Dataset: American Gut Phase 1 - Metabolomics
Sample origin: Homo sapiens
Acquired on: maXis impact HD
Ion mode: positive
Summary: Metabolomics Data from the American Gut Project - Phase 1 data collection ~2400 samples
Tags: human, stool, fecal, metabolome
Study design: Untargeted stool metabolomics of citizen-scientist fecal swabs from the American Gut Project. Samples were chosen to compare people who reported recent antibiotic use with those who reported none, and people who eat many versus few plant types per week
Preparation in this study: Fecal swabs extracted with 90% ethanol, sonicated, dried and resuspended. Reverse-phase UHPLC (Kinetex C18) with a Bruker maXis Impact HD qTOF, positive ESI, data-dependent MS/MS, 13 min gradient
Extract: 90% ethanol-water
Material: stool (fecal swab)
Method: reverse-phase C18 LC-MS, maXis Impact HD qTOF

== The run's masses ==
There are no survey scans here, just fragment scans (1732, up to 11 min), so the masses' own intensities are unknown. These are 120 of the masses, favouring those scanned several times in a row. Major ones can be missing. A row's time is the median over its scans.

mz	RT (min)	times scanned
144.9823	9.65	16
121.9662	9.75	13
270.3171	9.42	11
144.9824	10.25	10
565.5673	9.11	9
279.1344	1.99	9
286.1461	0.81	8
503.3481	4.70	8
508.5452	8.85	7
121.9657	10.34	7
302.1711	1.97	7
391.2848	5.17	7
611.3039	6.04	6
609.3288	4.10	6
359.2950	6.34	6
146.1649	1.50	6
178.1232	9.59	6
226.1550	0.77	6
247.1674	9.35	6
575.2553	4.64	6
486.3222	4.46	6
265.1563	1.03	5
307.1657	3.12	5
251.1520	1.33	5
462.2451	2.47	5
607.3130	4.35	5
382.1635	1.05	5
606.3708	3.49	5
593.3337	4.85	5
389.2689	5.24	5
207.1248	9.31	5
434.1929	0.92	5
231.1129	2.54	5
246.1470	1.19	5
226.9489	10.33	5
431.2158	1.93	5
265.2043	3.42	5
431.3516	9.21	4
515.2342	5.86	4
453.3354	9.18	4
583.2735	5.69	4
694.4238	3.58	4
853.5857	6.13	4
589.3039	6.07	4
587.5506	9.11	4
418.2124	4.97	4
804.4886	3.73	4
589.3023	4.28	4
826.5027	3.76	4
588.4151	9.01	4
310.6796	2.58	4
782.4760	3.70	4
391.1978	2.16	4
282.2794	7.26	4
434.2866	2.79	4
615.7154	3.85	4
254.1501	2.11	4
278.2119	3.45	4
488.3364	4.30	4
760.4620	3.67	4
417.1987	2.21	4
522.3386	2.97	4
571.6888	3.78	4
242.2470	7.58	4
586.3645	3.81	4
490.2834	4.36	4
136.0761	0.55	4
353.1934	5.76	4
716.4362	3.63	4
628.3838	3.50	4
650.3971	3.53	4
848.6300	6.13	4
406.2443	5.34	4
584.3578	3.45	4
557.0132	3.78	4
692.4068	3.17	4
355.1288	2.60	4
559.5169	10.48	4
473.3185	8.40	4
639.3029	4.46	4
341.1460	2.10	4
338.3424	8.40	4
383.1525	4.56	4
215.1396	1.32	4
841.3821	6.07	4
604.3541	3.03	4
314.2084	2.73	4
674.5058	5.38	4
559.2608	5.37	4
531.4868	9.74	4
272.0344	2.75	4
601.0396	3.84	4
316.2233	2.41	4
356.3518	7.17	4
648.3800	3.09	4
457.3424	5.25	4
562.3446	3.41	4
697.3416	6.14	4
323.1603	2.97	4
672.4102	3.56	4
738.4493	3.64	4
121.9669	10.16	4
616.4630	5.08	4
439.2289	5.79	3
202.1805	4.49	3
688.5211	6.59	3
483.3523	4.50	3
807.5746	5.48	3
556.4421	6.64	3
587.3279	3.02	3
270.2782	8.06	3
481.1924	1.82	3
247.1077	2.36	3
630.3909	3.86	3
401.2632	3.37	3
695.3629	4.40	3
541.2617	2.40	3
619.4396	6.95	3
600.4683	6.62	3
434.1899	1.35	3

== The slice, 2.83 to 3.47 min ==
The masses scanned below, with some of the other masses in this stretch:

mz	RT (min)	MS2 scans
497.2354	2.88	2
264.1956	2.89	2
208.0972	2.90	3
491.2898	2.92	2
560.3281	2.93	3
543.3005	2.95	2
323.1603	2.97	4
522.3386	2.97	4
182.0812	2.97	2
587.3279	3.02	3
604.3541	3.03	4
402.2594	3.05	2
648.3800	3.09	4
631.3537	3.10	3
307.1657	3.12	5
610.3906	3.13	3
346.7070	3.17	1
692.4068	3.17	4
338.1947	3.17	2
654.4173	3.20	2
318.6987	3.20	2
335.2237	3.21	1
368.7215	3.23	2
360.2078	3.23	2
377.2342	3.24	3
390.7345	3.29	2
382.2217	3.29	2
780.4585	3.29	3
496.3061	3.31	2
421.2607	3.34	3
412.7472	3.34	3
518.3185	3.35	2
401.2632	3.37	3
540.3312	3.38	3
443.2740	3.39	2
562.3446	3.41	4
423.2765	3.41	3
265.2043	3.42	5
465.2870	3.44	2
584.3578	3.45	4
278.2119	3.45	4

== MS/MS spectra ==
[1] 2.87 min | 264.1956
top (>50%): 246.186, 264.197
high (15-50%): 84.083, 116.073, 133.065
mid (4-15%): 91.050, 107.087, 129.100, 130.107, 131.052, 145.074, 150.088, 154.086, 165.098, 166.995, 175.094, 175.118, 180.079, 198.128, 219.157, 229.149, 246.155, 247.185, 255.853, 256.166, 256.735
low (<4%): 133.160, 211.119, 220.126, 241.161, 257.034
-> Likely formula C16H25NO2 ([M+H]+, ion C16H26NO2+).

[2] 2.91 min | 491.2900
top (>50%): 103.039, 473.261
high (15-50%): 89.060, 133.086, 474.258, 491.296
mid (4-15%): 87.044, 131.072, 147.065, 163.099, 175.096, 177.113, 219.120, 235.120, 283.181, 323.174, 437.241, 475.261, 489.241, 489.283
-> Small ions: 103.039 C4H7O3+, 89.060 C4H9O2+, 87.044 C4H7O2+.

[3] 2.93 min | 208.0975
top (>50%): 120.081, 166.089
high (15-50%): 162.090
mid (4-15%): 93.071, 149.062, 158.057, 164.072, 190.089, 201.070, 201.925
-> The ion is C11H14NO3+. A better scan would help confirm this.

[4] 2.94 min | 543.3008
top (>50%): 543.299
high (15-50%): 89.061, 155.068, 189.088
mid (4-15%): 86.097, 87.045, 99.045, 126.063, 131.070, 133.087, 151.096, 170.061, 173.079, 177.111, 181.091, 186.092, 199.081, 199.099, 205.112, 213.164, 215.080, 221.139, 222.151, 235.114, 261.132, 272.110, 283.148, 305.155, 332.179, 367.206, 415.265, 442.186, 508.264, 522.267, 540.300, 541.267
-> Losses from the precursor: H2O + NH3 to 508.264. Small ions: 99.045 C5H7O2+, 86.097 C5H12N+.

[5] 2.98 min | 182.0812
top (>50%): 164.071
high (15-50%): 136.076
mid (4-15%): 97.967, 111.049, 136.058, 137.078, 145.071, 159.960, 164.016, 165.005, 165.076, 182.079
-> Likely formula C9H11NO3 ([M+H]+, ion C9H12NO3+). A better scan would help confirm this. Estimated probability 0.82.
Annotated peaks: 182.079: C9H12NO3+ (precursor) | 164.071: C9H10NO2+ (H2O lost) | 136.076: C8H10NO+ (CH2O2 lost)

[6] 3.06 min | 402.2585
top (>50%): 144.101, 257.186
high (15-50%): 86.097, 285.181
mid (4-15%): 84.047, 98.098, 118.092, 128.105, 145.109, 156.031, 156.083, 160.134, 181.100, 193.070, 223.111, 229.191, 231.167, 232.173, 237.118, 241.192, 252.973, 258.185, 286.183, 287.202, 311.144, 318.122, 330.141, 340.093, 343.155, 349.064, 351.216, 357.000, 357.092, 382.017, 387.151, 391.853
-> Likely formula C19H35N3O6 ([M+H]+, ion C19H36N3O6+). A better scan would help confirm this. Estimated probability 0.71.
Annotated peaks: 285.181: C14H25N2O4+ | 258.185: C17H24NO+ | 257.186: C13H25N2O3+ | 241.192: C13H25N2O2+ | 229.191: C12H25N2O2+ | 144.101: C7H14NO2+ | 86.097: C5H12N+
Possible structures for C19H35N3O6 [M+H]+ (probability): 15% CCOC(=O)C(C)NC(=O)C(CC(C)C)NC(=O)C(CC(=O)NO)CC(C)C | 3% CCOC(=O)C(C)NC(=O)C(CC(C)C)NC(=O)C(CC(C)C)N(O)C(C)=O | 82% other

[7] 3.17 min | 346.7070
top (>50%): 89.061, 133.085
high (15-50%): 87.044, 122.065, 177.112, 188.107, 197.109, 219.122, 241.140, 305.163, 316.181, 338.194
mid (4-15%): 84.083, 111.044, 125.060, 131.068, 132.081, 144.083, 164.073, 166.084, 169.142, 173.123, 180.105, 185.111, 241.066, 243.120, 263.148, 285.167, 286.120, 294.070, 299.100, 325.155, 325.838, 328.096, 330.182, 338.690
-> Small ions: 132.081 C9H10N+, 125.060 C7H9O2+, 111.044 C6H7O2+, 87.044 C4H7O2+.

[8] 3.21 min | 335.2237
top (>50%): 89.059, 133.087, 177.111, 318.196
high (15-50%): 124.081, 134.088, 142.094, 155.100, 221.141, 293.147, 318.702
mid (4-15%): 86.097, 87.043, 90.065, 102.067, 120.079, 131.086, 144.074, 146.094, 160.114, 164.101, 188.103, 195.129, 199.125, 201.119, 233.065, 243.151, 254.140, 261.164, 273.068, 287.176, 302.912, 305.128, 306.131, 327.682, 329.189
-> Small ions: 133.087 C6H13O3+, 131.086 C10H11+, 89.059 C4H9O2+, 87.043 C4H7O2+, 86.097 C5H12N+.

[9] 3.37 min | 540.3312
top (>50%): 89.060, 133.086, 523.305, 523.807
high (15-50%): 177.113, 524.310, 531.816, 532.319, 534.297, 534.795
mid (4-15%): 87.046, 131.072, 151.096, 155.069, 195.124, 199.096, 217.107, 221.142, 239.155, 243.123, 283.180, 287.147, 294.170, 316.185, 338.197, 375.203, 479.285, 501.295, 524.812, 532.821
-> Losses from the precursor: NH3 to 523.305. Small ions: 133.086 C6H13O3+, 89.060 C4H9O2+.

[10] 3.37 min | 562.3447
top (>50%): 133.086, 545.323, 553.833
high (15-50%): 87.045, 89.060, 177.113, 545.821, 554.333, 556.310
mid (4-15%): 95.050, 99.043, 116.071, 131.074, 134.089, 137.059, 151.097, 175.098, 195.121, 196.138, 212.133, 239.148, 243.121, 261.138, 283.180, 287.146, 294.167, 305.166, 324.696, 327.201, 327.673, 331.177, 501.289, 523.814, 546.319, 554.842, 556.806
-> The ion is C24H52NO13+. A better scan would help confirm this.

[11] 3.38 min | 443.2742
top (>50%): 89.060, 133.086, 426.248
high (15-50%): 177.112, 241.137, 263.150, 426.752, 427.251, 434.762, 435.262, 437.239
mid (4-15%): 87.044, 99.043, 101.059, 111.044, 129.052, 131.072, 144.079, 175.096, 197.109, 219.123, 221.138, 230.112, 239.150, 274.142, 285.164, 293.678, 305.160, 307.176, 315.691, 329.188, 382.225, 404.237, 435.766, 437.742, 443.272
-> Losses from the precursor: NH3 to 426.248. Ranked ion formulas (unconfirmed): C22H39N2O7+ 0.78. Under C22H39N2O7+: fragment formulas: 426.248 C22H36NO7+, 329.188 C19H25N2O3+, 307.176 C14H27O7+, 305.160 C14H25O7+, 263.150 C12H23O6+, 239.150 C10H23O6+, 221.138 C10H21O5+, 219.123 C10H19O5+, 177.112 C8H17O4+, 175.096 C8H15O4+, 133.086 C6H13O3+, 111.044 C6H7O2+, 101.059 C5H9O2+, 89.060 C4H9O2+, 87.044 C4H7O2+.

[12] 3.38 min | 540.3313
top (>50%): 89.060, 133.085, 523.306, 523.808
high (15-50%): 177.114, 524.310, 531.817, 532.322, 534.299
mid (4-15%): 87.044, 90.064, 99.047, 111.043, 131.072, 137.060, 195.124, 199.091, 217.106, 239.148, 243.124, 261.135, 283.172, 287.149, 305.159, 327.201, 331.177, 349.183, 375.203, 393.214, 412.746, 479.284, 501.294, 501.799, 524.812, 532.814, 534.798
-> Ion formula probably C32H46NO6+. This ion alone may not settle the call. Estimated probability 0.54.
Annotated peaks: 523.306: C32H43O6+ (NH3 lost) | 287.149: C14H23O6+ | 261.135: C12H21O6+ | 243.124: C12H19O5+ | 239.148: C10H23O6+ | 217.106: C10H17O5+ | 195.124: C8H19O5+ | 137.060: C8H9O2+ | 87.044: C4H7O2+

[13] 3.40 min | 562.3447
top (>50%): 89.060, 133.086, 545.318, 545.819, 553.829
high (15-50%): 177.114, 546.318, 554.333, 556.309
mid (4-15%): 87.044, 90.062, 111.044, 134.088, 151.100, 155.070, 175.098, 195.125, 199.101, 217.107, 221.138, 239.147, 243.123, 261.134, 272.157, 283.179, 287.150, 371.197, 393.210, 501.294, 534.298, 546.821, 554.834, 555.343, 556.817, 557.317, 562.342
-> The ion is C24H52NO13+. A better scan would help confirm this. Estimated probability 0.92.
Annotated peaks: 562.342: C24H52NO13+ (precursor) | 545.318: C24H49O13+ (NH3 lost) | 287.150: C14H23O6+ | 261.134: C12H21O6+ | 243.123: C12H19O5+ | 221.138: C10H21O5+ | 217.107: C10H17O5+ | 155.070: C8H11O3+ | 133.086: C6H13O3+ | 111.044: C6H7O2+ | 89.060: C4H9O2+ | 87.044: C4H7O2+

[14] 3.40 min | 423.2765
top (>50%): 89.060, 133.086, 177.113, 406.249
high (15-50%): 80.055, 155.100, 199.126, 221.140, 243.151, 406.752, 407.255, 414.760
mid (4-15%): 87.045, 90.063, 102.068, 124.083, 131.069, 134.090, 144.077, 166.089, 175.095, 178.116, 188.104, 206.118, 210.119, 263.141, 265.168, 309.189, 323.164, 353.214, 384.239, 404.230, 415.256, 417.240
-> Ion formula probably C24H39O6+. A better scan would help confirm this.

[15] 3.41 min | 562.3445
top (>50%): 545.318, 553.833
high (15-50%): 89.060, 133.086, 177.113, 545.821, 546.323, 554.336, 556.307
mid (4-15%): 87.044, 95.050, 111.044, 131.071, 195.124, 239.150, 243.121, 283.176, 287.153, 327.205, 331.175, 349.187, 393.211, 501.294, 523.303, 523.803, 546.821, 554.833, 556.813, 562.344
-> The ion is C24H52NO13+. A better scan would help confirm this.

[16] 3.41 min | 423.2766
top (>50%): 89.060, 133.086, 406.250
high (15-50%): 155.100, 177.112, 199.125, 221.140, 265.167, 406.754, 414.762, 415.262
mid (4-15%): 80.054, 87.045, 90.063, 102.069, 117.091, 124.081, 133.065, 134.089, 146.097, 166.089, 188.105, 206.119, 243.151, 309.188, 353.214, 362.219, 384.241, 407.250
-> Ion formula probably C24H39O6+. A better scan would help confirm this. Estimated probability 0.58.
Annotated peaks: 133.065: C9H9O+ | 117.091: C6H13O2+ | 87.045: C4H7O2+
Possible structures for C24H38O6 [M+H]+ (probability): 8% CC(CCC(=O)O)C1CCC2C3C(O)CC4CC(O)CCC4(C)C3C(=O)C(O)C12C | 3% CC(CCC(=O)O)C1CCC2C3C(=O)C(O)C4CC(O)CCC4(C)C3CC(O)C12C | 89% other

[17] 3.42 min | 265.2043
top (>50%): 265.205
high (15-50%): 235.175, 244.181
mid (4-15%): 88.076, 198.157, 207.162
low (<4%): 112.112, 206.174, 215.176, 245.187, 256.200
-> Small ions: 88.076 C4H10NO+.

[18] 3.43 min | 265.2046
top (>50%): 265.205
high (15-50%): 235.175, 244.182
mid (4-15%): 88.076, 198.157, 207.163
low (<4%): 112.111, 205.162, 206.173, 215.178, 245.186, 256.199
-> Small ions: 88.076 C4H10NO+.

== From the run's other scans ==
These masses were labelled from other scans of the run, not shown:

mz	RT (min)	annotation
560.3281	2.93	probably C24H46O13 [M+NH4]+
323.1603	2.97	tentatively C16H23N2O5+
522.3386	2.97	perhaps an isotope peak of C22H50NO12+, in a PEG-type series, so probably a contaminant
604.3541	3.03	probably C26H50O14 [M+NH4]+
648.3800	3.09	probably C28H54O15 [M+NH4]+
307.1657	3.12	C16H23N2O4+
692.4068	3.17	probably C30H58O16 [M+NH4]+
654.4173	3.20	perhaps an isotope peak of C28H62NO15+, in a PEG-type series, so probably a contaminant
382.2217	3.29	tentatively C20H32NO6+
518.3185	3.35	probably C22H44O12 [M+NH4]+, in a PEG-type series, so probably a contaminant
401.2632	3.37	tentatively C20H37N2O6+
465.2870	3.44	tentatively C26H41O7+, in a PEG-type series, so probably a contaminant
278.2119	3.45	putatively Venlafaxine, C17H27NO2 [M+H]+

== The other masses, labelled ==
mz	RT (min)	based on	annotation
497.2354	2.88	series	likely an ethoxylated polymer, in a series 44.026 Da apart in neutral mass
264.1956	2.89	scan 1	probably C16H25NO2 [M+H]+
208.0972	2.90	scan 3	probably C11H14NO3+
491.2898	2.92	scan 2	unknown
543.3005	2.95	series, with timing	probably [M+H]+ of the molecule that gives 560.3281 (C24H46O13)
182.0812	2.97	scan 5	probably C9H11NO3 [M+H]+
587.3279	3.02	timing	probably [M+H]+ of the molecule that gives 604.3541 (C26H50O14)
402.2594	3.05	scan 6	probably C19H35N3O6 [M+H]+
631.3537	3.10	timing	probably [M+H]+ of the molecule that gives 648.3800 (C28H54O15)
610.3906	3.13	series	likely an ethoxylated polymer, in a series 44.026 Da apart in neutral mass
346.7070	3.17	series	likely an ethoxylated polymer, in a series 44.026 Da apart in neutral mass
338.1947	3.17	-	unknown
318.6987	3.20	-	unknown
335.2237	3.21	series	likely an ethoxylated polymer, in a series 44.026 Da apart in neutral mass
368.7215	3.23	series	likely an ethoxylated polymer, in a series 44.026 Da apart in neutral mass
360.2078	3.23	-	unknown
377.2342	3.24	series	likely an ethoxylated polymer, in a series 44.026 Da apart in neutral mass
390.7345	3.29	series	likely an ethoxylated polymer, in a series 44.026 Da apart in neutral mass
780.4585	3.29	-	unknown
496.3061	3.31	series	likely an ethoxylated polymer, in a series 44.026 Da apart in neutral mass
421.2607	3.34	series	likely an ethoxylated polymer, in a series 44.026 Da apart in neutral mass
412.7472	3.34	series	likely an ethoxylated polymer, in a series 44.026 Da apart in neutral mass
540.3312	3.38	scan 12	tentatively C32H46NO6+, in a PEG-type series, so probably a contaminant
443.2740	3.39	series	likely an ethoxylated polymer, in a series 44.026 Da apart in neutral mass
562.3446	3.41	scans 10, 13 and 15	probably C24H52NO13+, in a PEG-type series, so probably a contaminant
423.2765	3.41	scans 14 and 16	tentatively C24H39O6+, in a PEG-type series, so probably a contaminant
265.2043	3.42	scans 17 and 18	unknown
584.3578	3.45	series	likely an ethoxylated polymer, in a series 44.026 Da apart in neutral mass

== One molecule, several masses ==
- At 2.93 min, 2 masses probably come from one molecule, C24H46O13: 560.3281 [M+NH4]+ and 543.3005 [M+H]+.
- At 3.03 min, 2 masses probably come from one molecule, C26H50O14: 604.3541 [M+NH4]+ and 587.3279 [M+H]+.
- At 3.09 min, 2 masses probably come from one molecule, C28H54O15: 648.3800 [M+NH4]+ and 631.3537 [M+H]+.